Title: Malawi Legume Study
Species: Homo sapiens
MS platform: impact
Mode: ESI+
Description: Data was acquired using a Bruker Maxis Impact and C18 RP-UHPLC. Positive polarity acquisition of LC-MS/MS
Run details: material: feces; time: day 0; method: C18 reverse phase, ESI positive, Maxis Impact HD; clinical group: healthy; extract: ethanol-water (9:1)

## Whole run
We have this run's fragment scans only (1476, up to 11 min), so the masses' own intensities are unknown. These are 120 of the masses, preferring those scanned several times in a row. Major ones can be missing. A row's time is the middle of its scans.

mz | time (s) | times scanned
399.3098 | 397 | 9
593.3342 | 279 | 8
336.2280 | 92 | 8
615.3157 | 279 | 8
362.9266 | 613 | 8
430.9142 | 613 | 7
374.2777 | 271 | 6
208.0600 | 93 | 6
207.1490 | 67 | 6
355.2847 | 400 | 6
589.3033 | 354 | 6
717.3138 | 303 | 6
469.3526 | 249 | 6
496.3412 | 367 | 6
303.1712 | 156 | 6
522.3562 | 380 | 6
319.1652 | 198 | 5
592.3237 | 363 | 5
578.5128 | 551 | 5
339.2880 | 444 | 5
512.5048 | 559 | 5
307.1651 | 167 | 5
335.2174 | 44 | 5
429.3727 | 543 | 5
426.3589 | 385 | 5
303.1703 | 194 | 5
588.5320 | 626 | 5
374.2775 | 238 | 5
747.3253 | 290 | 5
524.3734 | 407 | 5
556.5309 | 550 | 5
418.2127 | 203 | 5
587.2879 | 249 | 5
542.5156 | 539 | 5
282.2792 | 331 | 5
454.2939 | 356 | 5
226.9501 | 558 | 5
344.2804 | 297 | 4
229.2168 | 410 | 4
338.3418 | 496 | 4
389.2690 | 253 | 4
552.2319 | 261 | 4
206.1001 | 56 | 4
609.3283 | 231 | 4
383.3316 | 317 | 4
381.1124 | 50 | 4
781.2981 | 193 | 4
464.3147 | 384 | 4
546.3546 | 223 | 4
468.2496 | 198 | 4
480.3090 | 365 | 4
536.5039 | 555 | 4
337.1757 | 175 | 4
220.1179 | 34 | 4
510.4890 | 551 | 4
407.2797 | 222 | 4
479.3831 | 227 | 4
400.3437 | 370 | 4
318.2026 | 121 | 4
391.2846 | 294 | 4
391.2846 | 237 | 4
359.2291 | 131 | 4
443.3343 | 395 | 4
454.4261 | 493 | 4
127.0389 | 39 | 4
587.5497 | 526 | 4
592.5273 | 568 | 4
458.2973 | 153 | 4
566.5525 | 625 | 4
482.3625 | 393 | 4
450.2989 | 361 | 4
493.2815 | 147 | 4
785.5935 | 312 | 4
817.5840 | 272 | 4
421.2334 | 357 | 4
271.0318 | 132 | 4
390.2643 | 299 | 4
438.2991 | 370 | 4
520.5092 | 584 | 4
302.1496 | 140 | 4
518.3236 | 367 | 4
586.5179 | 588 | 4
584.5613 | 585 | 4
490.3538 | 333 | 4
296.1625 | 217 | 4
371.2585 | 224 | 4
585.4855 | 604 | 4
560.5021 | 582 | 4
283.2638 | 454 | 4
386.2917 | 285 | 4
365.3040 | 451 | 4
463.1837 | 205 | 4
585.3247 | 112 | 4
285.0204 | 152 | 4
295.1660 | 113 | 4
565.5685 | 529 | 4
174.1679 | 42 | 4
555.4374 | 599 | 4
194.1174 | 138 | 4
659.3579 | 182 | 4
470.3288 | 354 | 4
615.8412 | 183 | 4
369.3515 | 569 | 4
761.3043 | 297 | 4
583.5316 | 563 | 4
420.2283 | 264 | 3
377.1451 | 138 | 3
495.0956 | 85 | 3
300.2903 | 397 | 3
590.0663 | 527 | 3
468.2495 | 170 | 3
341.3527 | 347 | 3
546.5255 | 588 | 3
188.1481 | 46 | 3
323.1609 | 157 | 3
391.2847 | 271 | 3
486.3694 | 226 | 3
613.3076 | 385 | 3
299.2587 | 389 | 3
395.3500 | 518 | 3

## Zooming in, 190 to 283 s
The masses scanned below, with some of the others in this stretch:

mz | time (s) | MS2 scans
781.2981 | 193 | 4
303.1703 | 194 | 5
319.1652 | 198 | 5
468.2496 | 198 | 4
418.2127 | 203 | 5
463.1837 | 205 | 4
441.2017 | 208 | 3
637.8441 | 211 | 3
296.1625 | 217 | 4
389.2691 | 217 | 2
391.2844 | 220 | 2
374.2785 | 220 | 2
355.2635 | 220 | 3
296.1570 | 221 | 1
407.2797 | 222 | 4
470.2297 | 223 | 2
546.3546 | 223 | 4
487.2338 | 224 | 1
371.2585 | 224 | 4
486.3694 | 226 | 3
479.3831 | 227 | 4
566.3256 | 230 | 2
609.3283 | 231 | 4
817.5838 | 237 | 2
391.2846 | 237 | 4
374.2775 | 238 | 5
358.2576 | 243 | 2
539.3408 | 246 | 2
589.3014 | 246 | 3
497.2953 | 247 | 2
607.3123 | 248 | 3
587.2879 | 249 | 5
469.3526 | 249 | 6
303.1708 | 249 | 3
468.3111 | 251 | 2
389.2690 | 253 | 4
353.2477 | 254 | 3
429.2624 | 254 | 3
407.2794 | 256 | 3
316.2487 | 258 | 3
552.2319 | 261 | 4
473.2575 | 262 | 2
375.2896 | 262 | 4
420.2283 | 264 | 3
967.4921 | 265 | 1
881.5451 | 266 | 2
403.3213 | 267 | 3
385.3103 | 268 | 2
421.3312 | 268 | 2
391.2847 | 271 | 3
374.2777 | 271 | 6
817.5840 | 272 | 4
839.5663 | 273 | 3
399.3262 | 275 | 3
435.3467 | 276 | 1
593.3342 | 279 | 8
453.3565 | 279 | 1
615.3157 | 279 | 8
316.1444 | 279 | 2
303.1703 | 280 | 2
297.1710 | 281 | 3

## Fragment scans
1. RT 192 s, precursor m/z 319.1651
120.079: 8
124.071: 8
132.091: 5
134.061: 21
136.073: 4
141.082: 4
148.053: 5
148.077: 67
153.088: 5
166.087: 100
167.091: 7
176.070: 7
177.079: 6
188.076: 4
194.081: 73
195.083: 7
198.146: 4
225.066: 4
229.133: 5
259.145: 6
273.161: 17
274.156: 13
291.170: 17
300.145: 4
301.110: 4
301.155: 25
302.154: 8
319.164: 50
C17H23N2O4+; most likely C17H22N2O4 as [M+H]+. No structure assigned. (p = 0.93).
Peak assignments:
m/z 134.061 C8H8NO+ (loss of C9H15NO3)
m/z 166.087 C9H12NO2+ (loss of C8H11NO2)
m/z 176.070 C10H10NO2+ (loss of C7H13NO2)
m/z 194.081 C10H12NO3+ (loss of C7H11NO)
m/z 229.133 C14H17N2O+ (loss of C3H6O3)
m/z 259.145 C15H19N2O2+ (loss of C2H4O2)
m/z 291.170 C16H23N2O3+ (loss of CO)
m/z 301.155 C17H21N2O3+ (loss of H2O)
m/z 319.164 C17H23N2O4+ precursor

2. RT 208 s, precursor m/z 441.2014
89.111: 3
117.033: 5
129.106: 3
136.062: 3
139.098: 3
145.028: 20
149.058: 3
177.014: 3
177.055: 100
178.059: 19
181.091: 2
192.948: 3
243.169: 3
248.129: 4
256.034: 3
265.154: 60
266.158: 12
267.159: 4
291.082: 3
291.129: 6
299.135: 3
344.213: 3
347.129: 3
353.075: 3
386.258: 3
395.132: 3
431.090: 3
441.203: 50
Formula C24H28N2O6, ion [M+H]+. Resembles Diferuloyl putrescine (COc1cc(C=CC(=O)NCCCCNC(=O)C=Cc2ccc(O)c(OC)c2)ccc1O) but not peak for peak; possibly an isomer.
Peak assignments:
m/z 117.033 C8H5O+
m/z 145.028 C9H5O2+
m/z 177.055 C10H9O3+
m/z 248.129 C14H18NO3+ (loss of C10H11NO3)
m/z 265.154 C14H21N2O3+ (loss of C10H8O3)
m/z 441.203 C24H29N2O6+ precursor

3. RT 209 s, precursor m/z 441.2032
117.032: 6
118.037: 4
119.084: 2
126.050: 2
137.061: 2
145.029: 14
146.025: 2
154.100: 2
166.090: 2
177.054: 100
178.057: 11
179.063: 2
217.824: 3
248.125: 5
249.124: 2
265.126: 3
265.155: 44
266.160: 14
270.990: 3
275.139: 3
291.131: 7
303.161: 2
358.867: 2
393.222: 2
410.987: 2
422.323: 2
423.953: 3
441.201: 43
C24H28N2O6, [M+H]+: Diferuloyl putrescine or an isomer (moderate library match). COc1cc(C=CC(=O)NCCCCNC(=O)C=Cc2ccc(O)c(OC)c2)ccc1O.
Peak assignments:
m/z 145.029 C9H5O2+
m/z 177.054 C10H9O3+
m/z 249.124 C13H17N2O3+ (loss of C11H12O3)
m/z 265.155 C14H21N2O3+ (loss of C10H8O3)
m/z 441.201 C24H29N2O6+ precursor

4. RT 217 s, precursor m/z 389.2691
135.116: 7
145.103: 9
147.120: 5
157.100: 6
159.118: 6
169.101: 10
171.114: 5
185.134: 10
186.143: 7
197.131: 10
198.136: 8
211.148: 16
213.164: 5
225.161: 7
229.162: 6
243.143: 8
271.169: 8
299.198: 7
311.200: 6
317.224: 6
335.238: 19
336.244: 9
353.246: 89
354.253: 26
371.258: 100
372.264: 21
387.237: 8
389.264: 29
The ion is C24H37O4+. (p = 1.00).
Peak assignments:
m/z 135.116 C10H15+
m/z 157.100 C12H13+
m/z 169.101 C13H13+
m/z 211.148 C16H19+ (loss of C8H18O4)
m/z 213.164 C16H21+ (loss of C8H16O4)
m/z 271.169 C18H23O2+ (loss of C6H14O2)
m/z 311.200 C21H27O2+
m/z 317.224 C24H29+
m/z 335.238 C24H31O+ (loss of 3 H2O)
m/z 353.246 C24H33O2+ (loss of 2 H2O)
m/z 371.258 C24H35O3+ (loss of H2O)
m/z 389.264 C24H37O4+ precursor

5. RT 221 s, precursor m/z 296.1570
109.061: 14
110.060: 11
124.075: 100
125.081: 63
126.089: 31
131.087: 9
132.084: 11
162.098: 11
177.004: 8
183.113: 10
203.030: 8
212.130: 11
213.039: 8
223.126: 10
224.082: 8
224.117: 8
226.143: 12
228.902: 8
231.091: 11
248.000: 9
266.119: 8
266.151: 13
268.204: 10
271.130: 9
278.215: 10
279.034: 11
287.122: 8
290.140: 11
By mass alone: 110.060 C6H8NO+.

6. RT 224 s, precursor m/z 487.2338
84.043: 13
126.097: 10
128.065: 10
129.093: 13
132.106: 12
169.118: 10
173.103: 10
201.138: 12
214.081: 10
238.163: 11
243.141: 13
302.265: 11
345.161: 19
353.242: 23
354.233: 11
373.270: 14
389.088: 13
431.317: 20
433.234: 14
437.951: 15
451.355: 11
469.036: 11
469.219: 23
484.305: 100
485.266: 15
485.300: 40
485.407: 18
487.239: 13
By mass alone: 173.103 C6H13N4O2+.

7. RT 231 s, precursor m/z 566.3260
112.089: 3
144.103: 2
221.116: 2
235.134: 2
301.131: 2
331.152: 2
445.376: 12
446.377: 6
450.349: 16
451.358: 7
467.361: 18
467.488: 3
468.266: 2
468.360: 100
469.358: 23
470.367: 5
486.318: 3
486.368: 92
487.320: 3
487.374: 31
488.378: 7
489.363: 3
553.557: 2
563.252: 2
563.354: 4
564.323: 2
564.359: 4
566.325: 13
C29H48N3O6S+; most likely C29H47N3O6S as [M+H]+. No structure assigned. (p = 0.96).
Ranked candidates for C29H47N3O6S [M+H]+:
0.07 CC(CCC(=O)NCCc1cnc[nH]1)C1CCC2C3C(O)CC4CC(OS(=O)(=O)O)CCC4(C)C3CCC12C (in silico)
0.06 CC(CCC(=O)NCCc1cnc[nH]1)C1CCC2C3CCC4CC(OS(=O)(=O)O)CCC4(C)C3CC(O)C12C (in silico)
0.04 CC(CCC(=O)NCCc1cnc[nH]1)C1CCC2C3C(OS(=O)(=O)O)CC4CC(O)CCC4(C)C3CCC12C (in silico)
0.83 something else
Peak assignments:
m/z 450.349 C26H48N3OS+ (loss of C3O5)
m/z 468.360 C29H46N3O2+ (loss of H2O4S)
m/z 486.368 C29H48N3O3+ (loss of SO3)
m/z 566.325 C29H48N3O6S+ precursor

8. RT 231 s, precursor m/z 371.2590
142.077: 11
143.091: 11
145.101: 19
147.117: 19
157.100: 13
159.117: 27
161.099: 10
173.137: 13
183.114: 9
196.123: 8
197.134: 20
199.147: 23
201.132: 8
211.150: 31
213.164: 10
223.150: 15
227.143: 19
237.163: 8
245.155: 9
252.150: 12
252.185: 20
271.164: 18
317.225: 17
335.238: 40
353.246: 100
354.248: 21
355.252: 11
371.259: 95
The ion is C24H35O3+. (p = 0.98).
Peak assignments:
m/z 142.077 C11H10+•
m/z 145.101 C11H13+
m/z 147.117 C11H15+
m/z 157.100 C12H13+
m/z 159.117 C12H15+
m/z 199.147 C15H19+ (loss of C9H16O3)
m/z 213.164 C16H21+ (loss of C8H14O3)
m/z 227.143 C16H19O+ (loss of C8H16O2)
m/z 237.163 C18H21+ (loss of C6H14O3)
m/z 252.150 C18H20O+•
m/z 317.225 C24H29+ (loss of 3 H2O)
m/z 353.246 C24H33O2+ (loss of H2O)
m/z 371.259 C24H35O3+ precursor

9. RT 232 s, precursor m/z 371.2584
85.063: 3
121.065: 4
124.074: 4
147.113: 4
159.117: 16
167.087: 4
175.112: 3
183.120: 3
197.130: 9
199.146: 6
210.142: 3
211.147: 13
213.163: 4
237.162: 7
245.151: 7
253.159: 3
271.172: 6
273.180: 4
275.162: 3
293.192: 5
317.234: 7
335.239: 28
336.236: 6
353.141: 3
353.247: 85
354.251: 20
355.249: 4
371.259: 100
The ion is C24H35O3+. (p = 1.00).
Peak assignments:
m/z 121.065 C8H9O+
m/z 159.117 C12H15+
m/z 213.163 C16H21+ (loss of C8H14O3)
m/z 353.247 C24H33O2+ (loss of H2O)
m/z 371.259 C24H35O3+ precursor

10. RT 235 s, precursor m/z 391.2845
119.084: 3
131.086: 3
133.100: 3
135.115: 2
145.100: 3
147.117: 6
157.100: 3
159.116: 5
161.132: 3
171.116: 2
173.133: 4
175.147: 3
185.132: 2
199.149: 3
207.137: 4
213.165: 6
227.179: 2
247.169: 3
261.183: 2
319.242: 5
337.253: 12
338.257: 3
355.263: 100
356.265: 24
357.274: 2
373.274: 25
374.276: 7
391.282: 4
The ion is C24H39O4+. (p = 1.00). Class: Steroids and steroid derivatives.
Peak assignments:
m/z 147.117 C11H15+
m/z 159.116 C12H15+
m/z 207.137 C13H19O2+ (loss of C11H20O2)
m/z 319.242 C24H31+
m/z 337.253 C24H33O+ (loss of 3 H2O)
m/z 355.263 C24H35O2+ (loss of 2 H2O)
m/z 373.274 C24H37O3+ (loss of H2O)
m/z 391.282 C24H39O4+ precursor

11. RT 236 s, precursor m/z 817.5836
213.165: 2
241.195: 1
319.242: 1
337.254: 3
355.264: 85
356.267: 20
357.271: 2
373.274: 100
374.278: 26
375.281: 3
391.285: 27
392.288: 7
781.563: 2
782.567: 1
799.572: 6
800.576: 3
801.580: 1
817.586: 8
The ion is C48H81O10+. (p = 1.00).
Peak assignments:
m/z 355.264 C24H35O2+
m/z 373.274 C24H37O3+
m/z 391.285 C24H39O4+
m/z 799.572 C48H79O9+ (loss of H2O)
m/z 817.586 C48H81O10+ precursor

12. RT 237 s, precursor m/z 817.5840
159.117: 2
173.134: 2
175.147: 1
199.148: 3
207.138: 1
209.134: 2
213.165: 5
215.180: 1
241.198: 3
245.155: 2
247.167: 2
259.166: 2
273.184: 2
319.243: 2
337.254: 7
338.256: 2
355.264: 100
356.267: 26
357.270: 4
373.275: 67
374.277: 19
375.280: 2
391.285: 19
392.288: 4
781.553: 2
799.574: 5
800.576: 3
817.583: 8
The ion is C48H81O10+. (p = 1.00).
Peak assignments:
m/z 355.264 C24H35O2+
m/z 373.275 C24H37O3+
m/z 391.285 C24H39O4+
m/z 799.574 C48H79O9+ (loss of H2O)
m/z 817.583 C48H81O10+ precursor

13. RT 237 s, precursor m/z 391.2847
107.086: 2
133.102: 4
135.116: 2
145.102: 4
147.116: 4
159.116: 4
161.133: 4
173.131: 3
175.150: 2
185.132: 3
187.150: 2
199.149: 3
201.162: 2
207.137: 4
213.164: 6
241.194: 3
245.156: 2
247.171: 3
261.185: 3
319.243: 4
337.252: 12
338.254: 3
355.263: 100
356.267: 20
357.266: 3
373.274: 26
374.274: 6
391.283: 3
The ion is C24H39O4+. (p = 1.00).
Peak assignments:
m/z 133.102 C10H13+
m/z 145.102 C11H13+
m/z 147.116 C11H15+
m/z 207.137 C13H19O2+ (loss of C11H20O2)
m/z 213.164 C16H21+ (loss of C8H18O4)
m/z 337.252 C24H33O+ (loss of 3 H2O)
m/z 355.263 C24H35O2+ (loss of 2 H2O)
m/z 373.274 C24H37O3+ (loss of H2O)
m/z 391.283 C24H39O4+ precursor

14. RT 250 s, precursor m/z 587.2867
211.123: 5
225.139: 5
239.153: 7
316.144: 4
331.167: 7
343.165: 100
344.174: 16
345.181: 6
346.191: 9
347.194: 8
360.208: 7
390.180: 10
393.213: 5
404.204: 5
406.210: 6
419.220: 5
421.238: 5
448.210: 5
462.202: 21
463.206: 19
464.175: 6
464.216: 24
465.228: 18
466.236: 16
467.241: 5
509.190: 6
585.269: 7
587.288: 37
C33H39N4O6+; most likely C33H38N4O6 as [M+H]+. No structure assigned. (p = 0.92).
Peak assignments:
m/z 211.123 C14H15N2+
m/z 225.139 C15H17N2+
m/z 239.153 C16H19N2+
m/z 316.144 C20H18N3O+
m/z 343.165 C19H23N2O4+
m/z 344.174 C22H22N3O+
m/z 345.181 C19H25N2O4+
m/z 346.191 C22H24N3O+
m/z 390.180 C23H24N3O3+ (loss of C10H15NO3)
m/z 393.213 C19H29N4O5+ (loss of C14H10O)
m/z 419.220 C27H31O4+ (loss of C6H8N4O2)
m/z 448.210 C27H30NO5+ (loss of C6H9N3O)
m/z 462.202 C26H28N3O5+ (loss of C7H11NO)
m/z 464.216 C26H30N3O5+ (loss of C7H9NO)
m/z 587.288 C33H39N4O6+ precursor

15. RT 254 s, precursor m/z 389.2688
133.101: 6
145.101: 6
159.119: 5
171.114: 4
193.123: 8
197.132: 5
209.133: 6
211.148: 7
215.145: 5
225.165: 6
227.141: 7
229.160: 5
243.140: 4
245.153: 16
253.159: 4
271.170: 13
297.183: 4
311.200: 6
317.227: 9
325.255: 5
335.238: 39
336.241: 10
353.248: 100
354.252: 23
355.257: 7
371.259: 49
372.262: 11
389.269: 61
The ion is C24H37O4+. (p = 1.00).
Peak assignments:
m/z 133.101 C10H13+
m/z 145.101 C11H13+
m/z 197.132 C15H17+ (loss of C9H20O4)
m/z 211.148 C16H19+ (loss of C8H18O4)
m/z 245.153 C16H21O2+ (loss of C8H16O2)
m/z 271.170 C18H23O2+ (loss of C6H14O2)
m/z 311.200 C21H27O2+
m/z 335.238 C24H31O+ (loss of 3 H2O)
m/z 353.248 C24H33O2+ (loss of 2 H2O)
m/z 371.259 C24H35O3+ (loss of H2O)
m/z 389.269 C24H37O4+ precursor

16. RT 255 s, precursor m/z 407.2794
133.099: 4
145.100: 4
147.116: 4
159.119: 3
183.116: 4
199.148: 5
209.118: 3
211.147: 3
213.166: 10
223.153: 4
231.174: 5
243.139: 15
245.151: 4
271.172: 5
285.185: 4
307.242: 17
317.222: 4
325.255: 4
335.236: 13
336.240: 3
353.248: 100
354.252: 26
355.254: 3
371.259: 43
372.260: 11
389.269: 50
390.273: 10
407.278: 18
Tentative: 3-alpha-7-beta-12-keto (C24H38O5, [M+H]+), CC(CCC(=O)O)C1CCC2C3C(O)CC4CC(O)CCC4(C)C3CC(=O)C12C, or a close isomer. The isomer 7-Ketodeoxycholic acid (CC(CCC(=O)O)C1CCC2C3C(=O)CC4CC(O)CCC4(C)C3CC(O)C12C) fits about as well.
Peak assignments:
m/z 145.100 C11H13+
m/z 147.116 C11H15+
m/z 183.116 C14H15+
m/z 199.148 C15H19+
m/z 211.147 C16H19+
m/z 231.174 C16H23O+ (loss of C8H16O4)
m/z 307.242 C23H31+
m/z 335.236 C24H31O+
m/z 353.248 C24H33O2+ (loss of 3 H2O)
m/z 371.259 C24H35O3+ (loss of 2 H2O)
m/z 389.269 C24H37O4+ (loss of H2O)
m/z 407.278 C24H39O5+ precursor

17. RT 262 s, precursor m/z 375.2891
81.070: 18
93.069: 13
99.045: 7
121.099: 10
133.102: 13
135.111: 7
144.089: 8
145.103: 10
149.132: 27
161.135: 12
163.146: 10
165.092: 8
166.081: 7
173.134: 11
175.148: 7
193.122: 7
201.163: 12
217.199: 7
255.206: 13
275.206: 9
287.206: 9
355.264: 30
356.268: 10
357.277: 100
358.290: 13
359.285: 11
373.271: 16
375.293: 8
The ion is C24H39O3+. (p = 1.00). Class: Steroids and steroid derivatives.
Peak assignments:
m/z 81.070 C6H9+
m/z 99.045 C5H7O2+
m/z 149.132 C11H17+
m/z 175.148 C13H19+
m/z 193.122 C12H17O2+ (loss of C12H22O)
m/z 201.163 C15H21+ (loss of C9H18O3)
m/z 357.277 C24H37O2+ (loss of H2O)
m/z 375.293 C24H39O3+ precursor

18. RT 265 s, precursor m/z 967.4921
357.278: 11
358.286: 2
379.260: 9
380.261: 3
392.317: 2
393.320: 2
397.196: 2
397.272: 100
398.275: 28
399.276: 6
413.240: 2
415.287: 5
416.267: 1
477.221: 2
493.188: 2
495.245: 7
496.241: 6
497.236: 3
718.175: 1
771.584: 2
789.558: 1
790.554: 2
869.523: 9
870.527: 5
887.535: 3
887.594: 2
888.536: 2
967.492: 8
The ion is C48H80NaO14S2+. (p = 1.00). Class: Steroids and steroid derivatives.
Peak assignments:
m/z 357.278 C24H37O2+
m/z 379.260 C24H36NaO2+
m/z 415.287 C23H43O4S+
m/z 869.523 C48H78NaO10S+ (loss of H2O4S)
m/z 967.492 C48H80NaO14S2+ precursor

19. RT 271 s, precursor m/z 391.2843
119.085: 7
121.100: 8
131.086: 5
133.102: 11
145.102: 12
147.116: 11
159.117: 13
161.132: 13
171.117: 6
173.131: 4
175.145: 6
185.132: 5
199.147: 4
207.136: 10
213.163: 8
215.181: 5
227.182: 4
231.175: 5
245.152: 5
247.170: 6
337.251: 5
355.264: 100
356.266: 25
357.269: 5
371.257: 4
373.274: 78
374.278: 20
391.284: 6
The ion is C24H39O4+. (p = 1.00). Class: Steroids and steroid derivatives.
Peak assignments:
m/z 119.085 C9H11+
m/z 121.100 C9H13+
m/z 147.116 C11H15+
m/z 159.117 C12H15+
m/z 161.132 C12H17+
m/z 171.117 C13H15+
m/z 173.131 C13H17+
m/z 185.132 C14H17+
m/z 213.163 C16H21+ (loss of C8H18O4)
m/z 247.170 C16H23O2+ (loss of C8H16O2)
m/z 337.251 C24H33O+ (loss of 3 H2O)
m/z 355.264 C24H35O2+ (loss of 2 H2O)
m/z 373.274 C24H37O3+ (loss of H2O)

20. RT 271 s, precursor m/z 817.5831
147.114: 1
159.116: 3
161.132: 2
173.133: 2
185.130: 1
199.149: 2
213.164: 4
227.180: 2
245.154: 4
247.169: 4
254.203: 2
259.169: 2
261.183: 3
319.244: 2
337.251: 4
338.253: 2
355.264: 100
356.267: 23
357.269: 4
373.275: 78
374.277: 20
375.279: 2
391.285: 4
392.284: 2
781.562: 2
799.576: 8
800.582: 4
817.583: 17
The ion is C48H81O10+. (p = 1.00).
Peak assignments:
m/z 337.251 C24H33O+
m/z 355.264 C24H35O2+
m/z 373.275 C24H37O3+
m/z 391.285 C24H39O4+
m/z 817.583 C48H81O10+ precursor

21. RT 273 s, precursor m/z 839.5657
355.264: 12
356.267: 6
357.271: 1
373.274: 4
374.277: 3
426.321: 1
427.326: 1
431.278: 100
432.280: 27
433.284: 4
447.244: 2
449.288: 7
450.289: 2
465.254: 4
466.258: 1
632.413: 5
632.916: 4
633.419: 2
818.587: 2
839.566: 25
The ion is C48H80NaO10+. (p = 1.00).
Peak assignments:
m/z 355.264 C24H35O2+
m/z 373.274 C24H37O3+
m/z 839.566 C48H80NaO10+ precursor

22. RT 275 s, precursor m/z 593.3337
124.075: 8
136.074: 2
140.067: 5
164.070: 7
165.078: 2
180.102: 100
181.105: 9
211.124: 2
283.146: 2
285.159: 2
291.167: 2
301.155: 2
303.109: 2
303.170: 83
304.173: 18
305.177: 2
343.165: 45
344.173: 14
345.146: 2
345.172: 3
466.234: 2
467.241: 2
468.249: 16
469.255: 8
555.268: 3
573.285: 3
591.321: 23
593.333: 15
C33H45N4O6+; most likely C33H44N4O6 as [M+H]+. No structure assigned. (p = 0.98).
Ranked candidates for C33H44N4O6 [M+H]+:
0.47 Urobilinogen, CCC1=C(C)C(Cc2[nH]c(Cc3[nH]c(CC4NC(=O)C(C)=C4CC)c(C)c3CCC(=O)O)c(CCC(=O)O)c2C)NC1=O
0.14 CCC1=C(C)C(Cc2[nH]c(Cc3[nH]c(CC4NC(=O)C(CC)=C4C)c(C)c3CCC(=O)O)c(CCC(=O)O)c2C)NC1=O
0.39 something else
Peak assignments:
m/z 124.075 C7H10NO+
m/z 164.070 C9H10NO2+
m/z 180.102 C10H14NO2+
m/z 303.170 C17H23N2O3+
m/z 343.165 C19H23N2O4+
m/z 344.173 C19H24N2O4+•
m/z 468.249 C26H34N3O5+ (loss of C7H11NO)
m/z 593.333 C33H45N4O6+ precursor

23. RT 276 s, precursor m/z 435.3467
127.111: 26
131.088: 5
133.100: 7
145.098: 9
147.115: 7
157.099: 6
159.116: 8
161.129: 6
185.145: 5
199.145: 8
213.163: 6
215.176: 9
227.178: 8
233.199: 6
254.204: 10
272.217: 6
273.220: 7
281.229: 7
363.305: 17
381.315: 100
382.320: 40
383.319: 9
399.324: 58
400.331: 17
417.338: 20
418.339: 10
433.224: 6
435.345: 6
The ion is C27H47O4+. (p = 1.00). Class: Steroids and steroid derivatives.
Ranked candidates:
0.07 5beta-Bufol, CC(CCCC(C)(O)CO)C1CCC2C3C(O)CC4CC(O)CCC4(C)C3CC(O)C12C as [M+H-H2O]+
0.04 Anhydrocyprinol, CC(CCCC1COC1)C1CCC2C3C(O)CC4CC(O)CCC4(C)C3CC(O)C12C as [M+H]+
0.03 5beta-Cholest-25-ene-3alpha,7alpha,12alpha,24-tetrol, C=C(C)C(O)CCC(C)C1CCC2C3C(O)CC4CC(O)CCC4(C)C3CC(O)C12C as [M+H]+
0.86 something else
Peak assignments:
m/z 127.111 C8H15O+
m/z 159.116 C12H15+
m/z 213.163 C16H21+
m/z 363.305 C27H39+
m/z 381.315 C27H41O+ (loss of 3 H2O)
m/z 399.324 C27H43O2+ (loss of 2 H2O)
m/z 400.331 C27H44O2+•
m/z 435.345 C27H47O4+ precursor

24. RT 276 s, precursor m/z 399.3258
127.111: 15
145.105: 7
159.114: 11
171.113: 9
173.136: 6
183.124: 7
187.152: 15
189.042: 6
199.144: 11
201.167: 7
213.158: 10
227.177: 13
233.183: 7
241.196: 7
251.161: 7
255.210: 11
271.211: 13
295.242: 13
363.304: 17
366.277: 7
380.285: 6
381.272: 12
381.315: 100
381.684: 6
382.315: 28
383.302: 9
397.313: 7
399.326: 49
The ion is C27H43O2+. (p = 1.00). Class: Steroids and steroid derivatives.
Peak assignments:
m/z 127.111 C8H15O+
m/z 255.210 C19H27+ (loss of C8H16O2)
m/z 295.242 C22H31+ (loss of C5H12O2)
m/z 363.304 C27H39+ (loss of 2 H2O)
m/z 381.315 C27H41O+ (loss of H2O)
m/z 399.326 C27H43O2+ precursor

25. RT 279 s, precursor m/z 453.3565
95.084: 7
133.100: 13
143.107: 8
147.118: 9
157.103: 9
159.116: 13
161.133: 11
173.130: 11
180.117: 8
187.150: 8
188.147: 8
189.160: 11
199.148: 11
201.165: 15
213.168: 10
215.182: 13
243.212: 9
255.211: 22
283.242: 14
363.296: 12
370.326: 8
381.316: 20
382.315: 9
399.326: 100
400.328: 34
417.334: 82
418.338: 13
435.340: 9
Tentatively 5beta-cholestane-3alpha,7alpha,12alpha,24,26-pentol, CC(CO)C(O)CCC(C)C1CCC2C3C(O)CC4CC(O)CCC4(C)C3CC(O)C12C or a related isomer (C27H48O5, [M+H]+). (p = 0.58).
Peak assignments:
m/z 95.084 C7H11+
m/z 133.100 C10H13+
m/z 143.107 C8H15O2+
m/z 159.116 C12H15+
m/z 161.133 C12H17+
m/z 199.148 C15H19+
m/z 381.316 C27H41O+
m/z 399.326 C27H43O2+ (loss of 3 H2O)
m/z 417.334 C27H45O3+ (loss of 2 H2O)

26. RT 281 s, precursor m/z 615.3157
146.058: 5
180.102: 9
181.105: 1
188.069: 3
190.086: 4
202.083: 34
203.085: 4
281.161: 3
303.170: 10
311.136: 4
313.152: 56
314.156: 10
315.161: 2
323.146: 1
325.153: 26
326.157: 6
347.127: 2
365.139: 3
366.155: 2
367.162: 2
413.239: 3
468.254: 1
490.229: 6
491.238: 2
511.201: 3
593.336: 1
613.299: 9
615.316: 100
Elutes with scan 22, and the two masses fit one molecule, C33H44N4O6, as [M+H]+ there and [M+Na]+ here. [M+Na]+ of C33H44N4O6, probably Urobilinogen, CCC1=C(C)C(Cc2[nH]c(Cc3[nH]c(CC4NC(=O)C(C)=C4CC)c(C)c3CCC(=O)O)c(CCC(=O)O)c2C)NC1=O. (p = 0.70).
Ranked candidates for C33H44N4O6 [M+Na]+:
0.70 Urobilinogen, CCC1=C(C)C(Cc2[nH]c(Cc3[nH]c(CC4NC(=O)C(C)=C4CC)c(C)c3CCC(=O)O)c(CCC(=O)O)c2C)NC1=O
0.08 CCC1=C(C)C(Cc2[nH]c(Cc3[nH]c(CC4NC(=O)C(CC)=C4C)c(C)c3CCC(=O)O)c(CCC(=O)O)c2C)NC1=O
0.22 something else
Peak assignments:
m/z 180.102 C10H14NO2+
m/z 190.086 C11H12NO2+
m/z 202.083 C10H13NNaO2+
m/z 303.170 C17H23N2O3+
m/z 311.136 C16H20N2NaO3+
m/z 313.152 C16H22N2NaO3+
m/z 325.153 C19H21N2O3+
m/z 347.127 C22H19O4+
m/z 365.139 C22H21O5+
m/z 490.229 C26H33N3NaO5+ (loss of C7H11NO)
m/z 615.316 C33H44N4NaO6+ precursor

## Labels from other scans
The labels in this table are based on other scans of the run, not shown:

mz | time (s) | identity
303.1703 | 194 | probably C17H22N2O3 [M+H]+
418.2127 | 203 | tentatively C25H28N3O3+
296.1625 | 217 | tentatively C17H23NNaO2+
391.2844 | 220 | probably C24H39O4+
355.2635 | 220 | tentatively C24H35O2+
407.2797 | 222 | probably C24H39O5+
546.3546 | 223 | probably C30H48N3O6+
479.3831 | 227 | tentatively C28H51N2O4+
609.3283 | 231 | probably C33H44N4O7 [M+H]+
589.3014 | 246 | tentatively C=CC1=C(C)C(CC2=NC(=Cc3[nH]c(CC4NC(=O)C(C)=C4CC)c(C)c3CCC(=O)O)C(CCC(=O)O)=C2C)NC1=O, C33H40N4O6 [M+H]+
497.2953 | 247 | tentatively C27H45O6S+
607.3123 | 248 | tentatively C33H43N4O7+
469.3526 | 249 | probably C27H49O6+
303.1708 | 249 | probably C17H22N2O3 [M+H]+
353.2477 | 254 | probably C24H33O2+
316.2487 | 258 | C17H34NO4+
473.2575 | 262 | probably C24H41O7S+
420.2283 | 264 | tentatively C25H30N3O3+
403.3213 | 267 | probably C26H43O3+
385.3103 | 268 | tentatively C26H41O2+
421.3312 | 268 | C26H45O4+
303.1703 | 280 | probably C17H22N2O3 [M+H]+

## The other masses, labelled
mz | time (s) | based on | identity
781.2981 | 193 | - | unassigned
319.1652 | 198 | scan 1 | probably C17H22N2O4 [M+H]+
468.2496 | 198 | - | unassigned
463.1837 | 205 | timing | probably [M+Na]+ of the molecule that gives 441.2017 (tentatively Diferuloyl putrescine or an isomer)
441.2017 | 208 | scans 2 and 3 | tentatively Diferuloyl putrescine or an isomer, C24H28N2O6 [M+H]+
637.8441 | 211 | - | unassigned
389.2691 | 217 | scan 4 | C24H37O4+
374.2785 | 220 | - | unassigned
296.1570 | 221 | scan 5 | unassigned
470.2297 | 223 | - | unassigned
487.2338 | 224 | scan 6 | unassigned
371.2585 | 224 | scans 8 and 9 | C24H35O3+
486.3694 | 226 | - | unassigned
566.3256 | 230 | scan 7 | probably C29H47N3O6S [M+H]+
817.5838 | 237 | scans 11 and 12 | C48H81O10+
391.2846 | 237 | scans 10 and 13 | C24H39O4+
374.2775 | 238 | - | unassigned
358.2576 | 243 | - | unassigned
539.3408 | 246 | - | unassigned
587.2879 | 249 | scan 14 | probably C33H38N4O6 [M+H]+
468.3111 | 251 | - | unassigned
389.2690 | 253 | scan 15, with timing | probably [M+H-H2O]+ of the molecule that gives 407.2794 (tentatively 3-alpha-7-beta-12-keto or an isomer)
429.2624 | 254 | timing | probably [M+Na]+ of the molecule that gives 407.2794 (tentatively 3-alpha-7-beta-12-keto or an isomer)
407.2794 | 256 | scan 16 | tentatively 3-alpha-7-beta-12-keto or an isomer, C24H38O5 [M+H]+
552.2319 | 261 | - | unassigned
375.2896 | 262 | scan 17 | C24H39O3+
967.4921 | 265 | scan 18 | C48H80NaO14S2+
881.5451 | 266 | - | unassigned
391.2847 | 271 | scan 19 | C24H39O4+
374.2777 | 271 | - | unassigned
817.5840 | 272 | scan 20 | C48H81O10+
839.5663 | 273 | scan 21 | C48H80NaO10+
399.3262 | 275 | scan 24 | C27H43O2+
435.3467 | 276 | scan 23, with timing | probably [M+H-H2O]+ of the molecule that gives 453.3565 (C27H48O5)
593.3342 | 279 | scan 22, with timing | probably [M+H]+ of the molecule that gives 615.3157 (likely Urobilinogen)
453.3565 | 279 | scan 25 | tentatively 5beta-cholestane-3alpha,7alpha,12alpha,24,26-pentol or an isomer, C27H48O5 [M+H]+
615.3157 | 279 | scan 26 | likely Urobilinogen, C33H44N4O6 [M+Na]+
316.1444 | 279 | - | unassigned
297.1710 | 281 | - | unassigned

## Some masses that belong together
- At 208 s, 2 masses probably come from one molecule, tentatively Diferuloyl putrescine or an isomer (C24H28N2O6): 441.2017 [M+H]+ and 463.1837 [M+Na]+.
- At 256 s, 3 masses probably come from one molecule, tentatively 3-alpha-7-beta-12-keto or an isomer (C24H38O5): 407.2794 [M+H]+, 429.2624 [M+Na]+ and 389.2690 [M+H-H2O]+.
- At 279 s, 2 masses probably come from one molecule, tentatively 5beta-cholestane-3alpha,7alpha,12alpha,24,26-pentol or an isomer (C27H48O5): 453.3565 [M+H]+ and 435.3467 [M+H-H2O]+.
- At 279 s, 2 masses probably come from one molecule, likely Urobilinogen (C33H44N4O6): 615.3157 [M+Na]+ and 593.3342 [M+H]+.